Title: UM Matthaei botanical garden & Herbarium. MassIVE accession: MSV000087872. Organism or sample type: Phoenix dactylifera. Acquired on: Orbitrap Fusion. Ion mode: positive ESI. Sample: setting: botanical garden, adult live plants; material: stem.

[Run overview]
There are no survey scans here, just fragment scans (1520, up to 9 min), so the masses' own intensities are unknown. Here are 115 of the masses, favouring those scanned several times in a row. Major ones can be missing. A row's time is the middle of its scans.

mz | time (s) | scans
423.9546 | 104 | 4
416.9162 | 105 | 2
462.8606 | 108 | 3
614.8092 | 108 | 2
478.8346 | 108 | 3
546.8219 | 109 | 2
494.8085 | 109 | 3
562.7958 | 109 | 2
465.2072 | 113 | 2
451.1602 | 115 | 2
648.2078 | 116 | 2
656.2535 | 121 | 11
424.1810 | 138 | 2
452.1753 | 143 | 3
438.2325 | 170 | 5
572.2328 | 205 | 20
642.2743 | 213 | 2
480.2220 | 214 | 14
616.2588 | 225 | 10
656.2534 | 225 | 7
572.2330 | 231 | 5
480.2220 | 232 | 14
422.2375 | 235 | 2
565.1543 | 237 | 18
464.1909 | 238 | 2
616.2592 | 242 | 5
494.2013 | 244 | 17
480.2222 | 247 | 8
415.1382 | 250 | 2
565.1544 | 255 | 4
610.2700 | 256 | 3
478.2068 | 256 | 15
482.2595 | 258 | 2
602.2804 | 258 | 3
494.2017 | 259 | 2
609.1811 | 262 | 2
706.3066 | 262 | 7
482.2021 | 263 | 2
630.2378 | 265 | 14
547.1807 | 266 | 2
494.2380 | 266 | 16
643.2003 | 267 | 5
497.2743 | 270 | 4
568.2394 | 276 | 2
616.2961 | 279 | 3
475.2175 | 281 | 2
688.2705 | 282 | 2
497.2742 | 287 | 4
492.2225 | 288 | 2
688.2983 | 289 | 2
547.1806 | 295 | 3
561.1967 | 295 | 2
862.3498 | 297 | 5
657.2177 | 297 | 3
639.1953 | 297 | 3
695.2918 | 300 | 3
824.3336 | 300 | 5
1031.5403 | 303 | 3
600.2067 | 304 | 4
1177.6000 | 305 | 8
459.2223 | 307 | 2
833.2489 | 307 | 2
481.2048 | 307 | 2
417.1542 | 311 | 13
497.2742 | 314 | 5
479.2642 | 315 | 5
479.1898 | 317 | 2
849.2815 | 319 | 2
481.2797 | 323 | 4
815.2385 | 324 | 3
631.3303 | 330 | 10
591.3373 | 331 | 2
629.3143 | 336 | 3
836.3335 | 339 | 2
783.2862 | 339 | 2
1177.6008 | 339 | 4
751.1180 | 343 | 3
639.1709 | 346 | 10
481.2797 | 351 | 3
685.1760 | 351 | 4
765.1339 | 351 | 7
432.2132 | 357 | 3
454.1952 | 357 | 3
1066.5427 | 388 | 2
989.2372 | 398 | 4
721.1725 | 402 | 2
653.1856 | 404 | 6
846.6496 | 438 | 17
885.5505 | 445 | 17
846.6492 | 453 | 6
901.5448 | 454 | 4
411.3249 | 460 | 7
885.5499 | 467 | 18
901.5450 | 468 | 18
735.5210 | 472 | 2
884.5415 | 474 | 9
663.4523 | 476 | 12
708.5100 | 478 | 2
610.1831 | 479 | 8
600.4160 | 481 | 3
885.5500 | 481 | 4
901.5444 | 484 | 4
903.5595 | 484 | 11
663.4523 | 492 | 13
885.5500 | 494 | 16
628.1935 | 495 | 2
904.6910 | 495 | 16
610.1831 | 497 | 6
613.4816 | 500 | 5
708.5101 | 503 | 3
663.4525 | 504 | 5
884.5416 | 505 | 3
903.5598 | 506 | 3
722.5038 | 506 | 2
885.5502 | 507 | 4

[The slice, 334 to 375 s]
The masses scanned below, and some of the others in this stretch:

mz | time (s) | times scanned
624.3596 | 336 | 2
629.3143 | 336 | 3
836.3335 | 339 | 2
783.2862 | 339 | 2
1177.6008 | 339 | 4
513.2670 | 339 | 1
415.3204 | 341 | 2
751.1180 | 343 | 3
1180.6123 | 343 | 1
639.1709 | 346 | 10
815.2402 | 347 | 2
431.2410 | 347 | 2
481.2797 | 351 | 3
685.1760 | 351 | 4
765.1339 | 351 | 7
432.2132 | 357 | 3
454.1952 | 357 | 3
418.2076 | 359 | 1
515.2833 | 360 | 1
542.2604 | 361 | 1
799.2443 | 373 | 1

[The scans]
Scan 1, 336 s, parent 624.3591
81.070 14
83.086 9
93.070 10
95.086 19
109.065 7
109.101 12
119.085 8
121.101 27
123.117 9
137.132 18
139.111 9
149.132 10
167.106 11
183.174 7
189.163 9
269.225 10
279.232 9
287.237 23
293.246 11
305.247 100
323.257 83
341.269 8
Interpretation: Formula candidates: C29H54NO13+ 0.76. The first would be C29H50O13 as [M+NH4]+. If C29H54NO13+: peaks explained: 341.269 C20H37O4+, 323.257 C20H35O3+, 305.247 C20H33O2+, 293.246 C19H33O2+, 287.237 C20H31O+, 279.232 C18H31O2+, 269.225 C20H29+, 189.163 C14H21+, 183.174 C12H23O+, 167.106 C10H15O2+, 149.132 C11H17+, 139.111 C9H15O+, 137.132 C10H17+, 123.117 C9H15+, 121.101 C9H13+, 119.085 C9H11+, 109.101 C8H13+, 109.065 C7H9O+, 95.086 C7H11+, 93.070 C7H9+, 83.086 C6H11+, 81.070 C6H9+. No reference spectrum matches.

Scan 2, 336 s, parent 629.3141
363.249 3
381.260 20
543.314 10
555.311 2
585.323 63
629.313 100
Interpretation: Ion formula probably C29H50NaO13+. A better scan would help confirm this.
Fragment ions: 363.249: C20H36NaO4+; 381.260: C20H38NaO5+; 543.314: C26H48NaO10+ (C3H2O3 lost); 585.323: C28H50NaO11+ (CO2 lost); 629.313: C29H50NaO13+ precursor

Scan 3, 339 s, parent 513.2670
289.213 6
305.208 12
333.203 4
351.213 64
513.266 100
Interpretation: Losses from the precursor: C6H10O5 to 351.213. Formula candidates: C24H42NaO10+ 0.48. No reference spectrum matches.

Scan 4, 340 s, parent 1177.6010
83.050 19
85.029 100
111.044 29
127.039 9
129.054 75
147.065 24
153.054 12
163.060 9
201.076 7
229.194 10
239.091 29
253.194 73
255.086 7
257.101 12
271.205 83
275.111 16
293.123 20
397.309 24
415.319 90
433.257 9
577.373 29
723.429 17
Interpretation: Composition C57H93O25+; not identified further. Class: Steroids and steroid derivatives.
Fragment ions: 83.050: C5H7O+; 85.029: C4H5O2+; 111.044: C6H7O2+; 127.039: C6H7O3+; 129.054: C6H9O3+; 147.065: C6H11O4+; 153.054: C8H9O3+; 163.060: C6H11O5+; 201.076: C9H13O5+; 229.194: C17H25+; 239.091: C12H15O5+; 253.194: C19H25+; 255.086: C12H15O6+; 257.101: C12H17O6+; 271.205: C19H27O+; 275.111: C12H19O7+; 293.123: C12H21O8+; 397.309: C27H41O2+; 415.319: C27H43O3+; 433.257: C25H37O6+; 723.429: C39H63O12+

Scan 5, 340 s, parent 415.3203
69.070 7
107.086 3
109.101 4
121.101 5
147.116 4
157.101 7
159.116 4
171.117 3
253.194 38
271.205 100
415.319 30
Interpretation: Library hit: diosgenin; C27H42O3; [M+H]+; CC1CCC2(OC1)OC1CC3C4CC=C5CC(O)CCC5(C)C4CCC3(C)C1C2C. Belongs to Lipids and lipid-like molecules > Prenol lipids.
Fragment ions: 107.086: C8H11+; 109.101: C8H13+; 121.101: C9H13+; 147.116: C11H15+; 157.101: C12H13+; 159.116: C12H15+; 171.117: C13H15+; 253.194: C19H25+; 271.205: C19H27O+; 415.319: C27H43O3+ precursor

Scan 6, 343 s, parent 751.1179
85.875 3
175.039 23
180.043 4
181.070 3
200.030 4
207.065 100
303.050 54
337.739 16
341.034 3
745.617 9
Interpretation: Formula candidates: C26H32NaO24+ 0.19; C35H27O19+ 0.13. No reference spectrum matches.

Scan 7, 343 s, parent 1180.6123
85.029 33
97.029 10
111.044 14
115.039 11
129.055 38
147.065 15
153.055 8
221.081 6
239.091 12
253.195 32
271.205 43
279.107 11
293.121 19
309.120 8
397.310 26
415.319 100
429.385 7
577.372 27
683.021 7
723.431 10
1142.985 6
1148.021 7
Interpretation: Likely CC1=C(CCC(C)COC2OC(CO)C(O)C(O)C2O)OC2CC3C4CC=C5CC(OC6OC(CO)C(OC7OC(COC8OC(C)C(O)C(O)C8O)C(O)C7O)C(O)C6OC6OC(C)C(O)C(O)C6O)CCC5(C)C4CCC3(C)C12 or a close isomer (C56H90O25, [M+NH4]+). Class: Steroids and steroid derivatives.
Fragment ions: 85.029: C4H5O2+; 97.029: C5H5O2+; 111.044: C6H7O2+; 115.039: C5H7O3+; 129.055: C6H9O3+; 147.065: C6H11O4+; 153.055: C8H9O3+; 221.081: C12H13O4+; 239.091: C12H15O5+; 253.195: C19H25+; 271.205: C19H27O+; 279.107: C11H19O8+; 293.121: C22H15N+•; 309.120: C12H21O9+; 397.310: C27H41O2+; 415.319: C27H43O3+; 723.431: C39H63O12+

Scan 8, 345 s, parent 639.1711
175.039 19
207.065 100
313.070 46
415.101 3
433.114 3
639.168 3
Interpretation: Tentatively COc1cc(C=CC(=O)OC2C(c3c(O)cc4oc(-c5ccc(O)cc5)cc(=O)c4c3O)OC(CO)C(O)C2O)cc(OC)c1O or a related isomer (C32H30O14, [M+H]+). Class: Flavonoids.
Structure candidates for C32H30O14 [M+H]+, most likely first: COc1cc(C=CC(=O)OC2C(c3c(O)cc4oc(-c5ccc(O)cc5)cc(=O)c4c3O)OC(CO)C(O)C2O)cc(OC)c1O: 0.35; COc1cc(C=CC(=O)Oc2cc3oc(-c4ccc(O)cc4)cc(=O)c3c(O)c2C2OC(CO)C(O)C(O)C2O)cc(OC)c1O: 0.04; COc1cc(C=CC(=O)OCC2OC(c3c(O)cc4oc(-c5ccc(O)cc5)cc(=O)c4c3O)C(O)C(O)C2O)cc(OC)c1O (in silico): 0.03; other: 0.58
Fragment ions: 175.039: C10H7O3+; 207.065: C11H11O4+; 313.070: C17H13O6+; 639.168: C32H31O14+ precursor

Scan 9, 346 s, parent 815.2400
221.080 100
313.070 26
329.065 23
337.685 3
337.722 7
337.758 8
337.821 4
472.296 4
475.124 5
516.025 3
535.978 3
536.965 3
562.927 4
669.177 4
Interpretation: Ion formula probably C39H43O19+. A better scan would help confirm this.
Fragment ions: 221.080: C12H13O4+; 313.070: C17H13O6+; 329.065: C17H13O7+; 475.124: C23H23O11+

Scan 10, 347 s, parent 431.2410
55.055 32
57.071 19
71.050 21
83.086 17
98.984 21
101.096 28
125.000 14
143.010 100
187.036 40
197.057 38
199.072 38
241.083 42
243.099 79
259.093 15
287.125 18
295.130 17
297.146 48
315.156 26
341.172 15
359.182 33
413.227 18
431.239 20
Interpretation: Level 3: related to the [M+H]+ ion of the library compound, CCCCOCCOP(=O)(OCCOCCCC)OCCOCCC(C)O, with +O (+15.9949 Da). So [M+H]+ of C18H39O9P. Likely change: an extra oxygen (hydroxylated or oxidized form). The link is tentative.
Fragment ions: 55.055: C4H7+; 57.071: C4H9+; 71.050: C4H7O+; 83.086: C6H11+; 98.984: H4O4P+; 101.096: C6H13O+; 125.000: C2H6O4P+; 143.010: C2H8O5P+; 187.036: C4H12O6P+; 197.057: C6H14O5P+; 199.072: C6H16O5P+; 241.083: C8H18O6P+; 243.099: C8H20O6P+; 259.093: C8H20O7P+; 297.146: C12H26O6P+; 315.156: C12H28O7P+; 341.172: C14H30O7P+ (C4H10O2 lost); 359.182: C14H32O8P+ (C4H8O lost); 431.239: C18H40O9P+ precursor

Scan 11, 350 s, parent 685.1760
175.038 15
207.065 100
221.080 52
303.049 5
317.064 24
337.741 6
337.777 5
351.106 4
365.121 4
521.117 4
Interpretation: C33H33O16+; most likely C33H32O16 as [M+H]+. No structure assigned. Class: Flavonoids.
Structure candidates for C33H32O16 [M+H]+, most likely first: COc1cc(-c2oc3cc(O)cc(O)c3c(=O)c2OC2OC(COC(=O)C=Cc3cc(OC)c(O)c(OC)c3)C(O)C(O)C2O)ccc1O (in silico): 0.16; other: 0.84
Fragment ions: 175.038: C10H7O3+; 207.065: C11H11O4+; 221.080: C12H13O4+; 303.049: C15H11O7+

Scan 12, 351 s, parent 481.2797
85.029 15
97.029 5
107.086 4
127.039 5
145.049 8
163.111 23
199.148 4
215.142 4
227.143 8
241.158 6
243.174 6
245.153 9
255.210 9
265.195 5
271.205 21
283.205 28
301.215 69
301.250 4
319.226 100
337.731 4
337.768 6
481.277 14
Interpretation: Composition C26H41O8+; not identified further.
Fragment ions: 85.029: C4H5O2+; 97.029: C5H5O2+; 127.039: C6H7O3+; 145.049: C6H9O4+; 163.111: C11H15O+; 199.148: C15H19+; 227.143: C16H19O+; 241.158: C17H21O+; 243.174: C17H23O+; 245.153: C16H21O2+; 255.210: C19H27+; 271.205: C19H27O+; 283.205: C20H27O+; 301.215: C20H29O2+; 319.226: C20H31O3+; 481.277: C26H41O8+ precursor

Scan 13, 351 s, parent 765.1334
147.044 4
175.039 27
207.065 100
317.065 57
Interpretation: Composition C33H33O19S+; not identified further.
Fragment ions: 175.039: C10H7O3+; 207.065: C11H11O4+

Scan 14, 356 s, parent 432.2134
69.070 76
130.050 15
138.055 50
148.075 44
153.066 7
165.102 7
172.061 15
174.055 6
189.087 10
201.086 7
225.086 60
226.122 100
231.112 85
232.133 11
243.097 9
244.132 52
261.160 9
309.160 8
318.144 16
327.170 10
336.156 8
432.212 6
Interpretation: [M+H]+ of C22H29N3O6; best candidate, uncertain: Citrinamide A, C=CC(C)(C)C(=O)Nc1ccccc1C(=O)CCNC(=O)CCC(NC(C)=O)C(=O)O. Class: Carboxylic acids and derivatives.
Structure candidates for C22H29N3O6 [M+H]+, most likely first: Citrinamide A, C=CC(C)(C)C(=O)Nc1ccccc1C(=O)CCNC(=O)CCC(NC(C)=O)C(=O)O: 0.66; other: 0.34
Fragment ions: 69.070: C5H9+; 130.050: C5H8NO3+; 138.055: C7H8NO2+; 148.075: C9H10NO+; 153.066: C7H9N2O2+; 165.102: C9H13N2O+; 172.061: C7H10NO4+; 174.055: C10H8NO2+; 189.087: C7H13N2O4+; 225.086: C10H13N2O4+; 226.122: C15H16NO+; 231.112: C13H15N2O2+; 232.133: C14H18NO2+; 243.097: C10H15N2O5+; 244.132: C15H18NO2+; 261.160: C15H21N2O2+; 309.160: C19H21N2O2+; 318.144: C16H20N3O4+; 327.170: C19H23N2O3+; 336.156: C16H22N3O5+ (C6H8O lost); 432.212: C22H30N3O6+ precursor

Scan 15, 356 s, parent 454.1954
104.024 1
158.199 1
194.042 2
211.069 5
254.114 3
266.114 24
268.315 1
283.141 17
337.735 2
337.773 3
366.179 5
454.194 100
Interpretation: Elutes with scan 14, and together they fit one molecule, C22H29N3O6, as [M+H]+ there and [M+Na]+ here. [M+Na]+ of C22H29N3O6; best candidate, uncertain: Citrinamide A, C=CC(C)(C)C(=O)Nc1ccccc1C(=O)CCNC(=O)CCC(NC(C)=O)C(=O)O. Class: Carboxylic acids and derivatives.
Structure candidates for C22H29N3O6 [M+Na]+, most likely first: Citrinamide A, C=CC(C)(C)C(=O)Nc1ccccc1C(=O)CCNC(=O)CCC(NC(C)=O)C(=O)O: 0.52; other: 0.48
Fragment ions: 194.042: C7H9NNaO4+; 211.069: C7H12N2NaO4+; 283.141: C15H20N2NaO2+; 366.179: C19H25N3NaO3+ (C3H4O3 lost); 454.194: C22H29N3NaO6+ precursor

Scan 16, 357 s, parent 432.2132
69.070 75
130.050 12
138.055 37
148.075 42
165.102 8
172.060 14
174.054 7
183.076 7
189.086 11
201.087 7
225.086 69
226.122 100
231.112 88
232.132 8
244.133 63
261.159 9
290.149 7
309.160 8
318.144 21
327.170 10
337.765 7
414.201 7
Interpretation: [M+H]+ of C22H29N3O6; best candidate, uncertain: Citrinamide A, C=CC(C)(C)C(=O)Nc1ccccc1C(=O)CCNC(=O)CCC(NC(C)=O)C(=O)O. Class: Carboxylic acids and derivatives.
Structure candidates for C22H29N3O6 [M+H]+, most likely first: Citrinamide A, C=CC(C)(C)C(=O)Nc1ccccc1C(=O)CCNC(=O)CCC(NC(C)=O)C(=O)O: 0.66; other: 0.34
Fragment ions: 69.070: C5H9+; 130.050: C5H8NO3+; 138.055: C7H8NO2+; 148.075: C9H10NO+; 165.102: C9H13N2O+; 172.060: C7H10NO4+; 174.054: C10H8NO2+; 183.076: C8H11N2O3+; 189.086: C7H13N2O4+; 201.087: C8H13N2O4+; 225.086: C10H13N2O4+; 226.122: C15H16NO+; 231.112: C13H15N2O2+; 232.132: C14H18NO2+; 244.133: C15H18NO2+; 261.159: C15H21N2O2+; 290.149: C15H20N3O3+; 309.160: C19H21N2O2+; 318.144: C16H20N3O4+; 327.170: C19H23N2O3+; 414.201: C22H28N3O5+ (H2O lost)

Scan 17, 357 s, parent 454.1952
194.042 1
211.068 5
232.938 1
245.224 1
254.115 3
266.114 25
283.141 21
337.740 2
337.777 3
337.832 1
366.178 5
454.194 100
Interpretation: Comes out with scan 14, and together they fit one molecule, C22H29N3O6, as [M+H]+ there and [M+Na]+ here. [M+Na]+ of C22H29N3O6; best candidate, uncertain: Citrinamide A, C=CC(C)(C)C(=O)Nc1ccccc1C(=O)CCNC(=O)CCC(NC(C)=O)C(=O)O. Class: Carboxylic acids and derivatives.
Structure candidates for C22H29N3O6 [M+Na]+, most likely first: Citrinamide A, C=CC(C)(C)C(=O)Nc1ccccc1C(=O)CCNC(=O)CCC(NC(C)=O)C(=O)O: 0.52; other: 0.48
Fragment ions: 211.068: C7H12N2NaO4+; 283.141: C15H20N2NaO2+; 366.178: C19H25N3NaO3+ (C3H4O3 lost); 454.194: C22H29N3NaO6+ precursor

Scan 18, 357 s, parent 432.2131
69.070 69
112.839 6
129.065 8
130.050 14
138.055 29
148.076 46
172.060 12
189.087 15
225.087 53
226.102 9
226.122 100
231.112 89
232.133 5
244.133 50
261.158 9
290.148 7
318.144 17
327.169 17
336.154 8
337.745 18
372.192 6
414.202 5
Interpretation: [M+H]+ of C22H29N3O6; best candidate, uncertain: Citrinamide A, C=CC(C)(C)C(=O)Nc1ccccc1C(=O)CCNC(=O)CCC(NC(C)=O)C(=O)O. Class: Carboxylic acids and derivatives.
Structure candidates for C22H29N3O6 [M+H]+, most likely first: Citrinamide A, C=CC(C)(C)C(=O)Nc1ccccc1C(=O)CCNC(=O)CCC(NC(C)=O)C(=O)O: 0.65; other: 0.35
Fragment ions: 69.070: C5H9+; 129.065: C5H9N2O2+; 130.050: C5H8NO3+; 138.055: C7H8NO2+; 148.076: C9H10NO+; 172.060: C7H10NO4+; 189.087: C7H13N2O4+; 225.087: C10H13N2O4+; 226.122: C15H16NO+; 231.112: C13H15N2O2+; 232.133: C14H18NO2+; 244.133: C15H18NO2+; 318.144: C16H20N3O4+; 327.169: C19H23N2O3+; 372.192: C20H26N3O4+ (C2H4O2 lost); 414.202: C22H28N3O5+ (H2O lost)

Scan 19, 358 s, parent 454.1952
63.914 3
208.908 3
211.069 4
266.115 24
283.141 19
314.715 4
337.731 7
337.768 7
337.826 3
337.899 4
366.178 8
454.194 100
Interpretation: Appears at about the same time as scan 14, and together they fit one molecule, C22H29N3O6, as [M+H]+ there and [M+Na]+ here. [M+Na]+ of C22H29N3O6; best candidate, uncertain: Citrinamide A, C=CC(C)(C)C(=O)Nc1ccccc1C(=O)CCNC(=O)CCC(NC(C)=O)C(=O)O. Class: Carboxylic acids and derivatives. This ion alone may not settle the call.
Fragment ions: 211.069: C7H12N2NaO4+; 266.115: C15H17NNaO2+; 283.141: C15H20N2NaO2+; 366.178: C19H25N3NaO3+ (C3H4O3 lost); 454.194: C22H29N3NaO6+ precursor

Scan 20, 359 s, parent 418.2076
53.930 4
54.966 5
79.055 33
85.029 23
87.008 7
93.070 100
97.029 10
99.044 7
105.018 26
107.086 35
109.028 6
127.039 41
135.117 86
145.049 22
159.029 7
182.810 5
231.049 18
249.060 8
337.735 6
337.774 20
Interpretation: C19H32NO9+; most likely C19H28O9 as [M+NH4]+. No structure assigned. Class: Prenol lipids.
Fragment ions: 79.055: C6H7+; 85.029: C4H5O2+; 87.008: C3H3O3+; 93.070: C7H9+; 97.029: C5H5O2+; 99.044: C5H7O2+; 105.018: C3H5O4+; 107.086: C8H11+; 109.028: C6H5O2+; 127.039: C6H7O3+; 135.117: C10H15+; 145.049: C6H9O4+; 159.029: C6H7O5+; 231.049: C9H11O7+; 249.060: C9H13O8+

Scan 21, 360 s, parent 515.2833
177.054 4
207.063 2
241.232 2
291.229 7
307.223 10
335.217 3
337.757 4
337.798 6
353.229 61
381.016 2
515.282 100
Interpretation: Ion formula probably C24H44NaO10+.
Fragment ions: 177.054: C10H9O3+; 291.229: C17H32NaO2+; 353.229: C18H34NaO5+; 515.282: C24H44NaO10+ precursor

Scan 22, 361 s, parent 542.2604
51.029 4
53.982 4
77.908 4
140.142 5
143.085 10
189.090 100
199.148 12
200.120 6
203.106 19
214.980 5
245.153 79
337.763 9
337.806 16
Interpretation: C26H40NO11+; most likely C26H36O11 as [M+NH4]+. No structure assigned. A better scan would help confirm this.
Fragment ions: 143.085: C11H11+; 189.090: C12H13O2+; 199.148: C15H19+; 203.106: C13H15O2+; 245.153: C16H21O2+

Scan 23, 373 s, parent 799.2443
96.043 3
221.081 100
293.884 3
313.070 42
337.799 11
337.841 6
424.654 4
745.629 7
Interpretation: Ion formula probably C30H48NaO23+. This ion alone may not settle the call.
Fragment ions: 221.081: C12H13O4+; 313.070: C17H13O6+

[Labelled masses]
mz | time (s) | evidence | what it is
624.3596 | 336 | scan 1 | unlabelled
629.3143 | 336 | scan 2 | tentatively C29H50NaO13+
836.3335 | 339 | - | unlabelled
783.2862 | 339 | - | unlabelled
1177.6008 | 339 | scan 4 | C57H93O25+
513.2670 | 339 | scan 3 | unlabelled
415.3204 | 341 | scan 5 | putatively diosgenin, C27H42O3 [M+H]+
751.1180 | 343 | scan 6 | unlabelled
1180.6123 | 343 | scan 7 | likely CC1=C(CCC(C)COC2OC(CO)C(O)C(O)C2O)OC2CC3C4CC=C5CC(OC6OC(CO)C(OC7OC(COC8OC(C)C(O)C(O)C8O)C(O)C7O)C(O)C6OC6OC(C)C(O)C(O)C6O)CCC5(C)C4CCC3(C)C12 or an isomer, C56H90O25 [M+NH4]+
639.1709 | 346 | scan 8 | tentatively COc1cc(C=CC(=O)OC2C(c3c(O)cc4oc(-c5ccc(O)cc5)cc(=O)c4c3O)OC(CO)C(O)C2O)cc(OC)c1O or an isomer, C32H30O14 [M+H]+
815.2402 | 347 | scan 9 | tentatively C39H43O19+
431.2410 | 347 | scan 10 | probably C18H39O9P [M+H]+
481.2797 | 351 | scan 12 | C26H41O8+
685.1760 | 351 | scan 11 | probably C33H32O16 [M+H]+
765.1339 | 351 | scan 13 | C33H33O19S+
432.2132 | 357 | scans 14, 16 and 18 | tentatively Citrinamide A, C22H29N3O6 [M+H]+
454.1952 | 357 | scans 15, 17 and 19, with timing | probably [M+Na]+ of the molecule that gives 432.2132 (tentatively Citrinamide A)
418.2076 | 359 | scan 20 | probably C19H28O9 [M+NH4]+
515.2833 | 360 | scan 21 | tentatively C24H44NaO10+
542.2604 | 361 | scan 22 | probably C26H36O11 [M+NH4]+
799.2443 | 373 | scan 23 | tentatively C30H48NaO23+

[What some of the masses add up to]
- At 357 s, 2 masses probably come from one molecule, tentatively Citrinamide A (C22H29N3O6): 432.2132 [M+H]+ and 454.1952 [M+Na]+.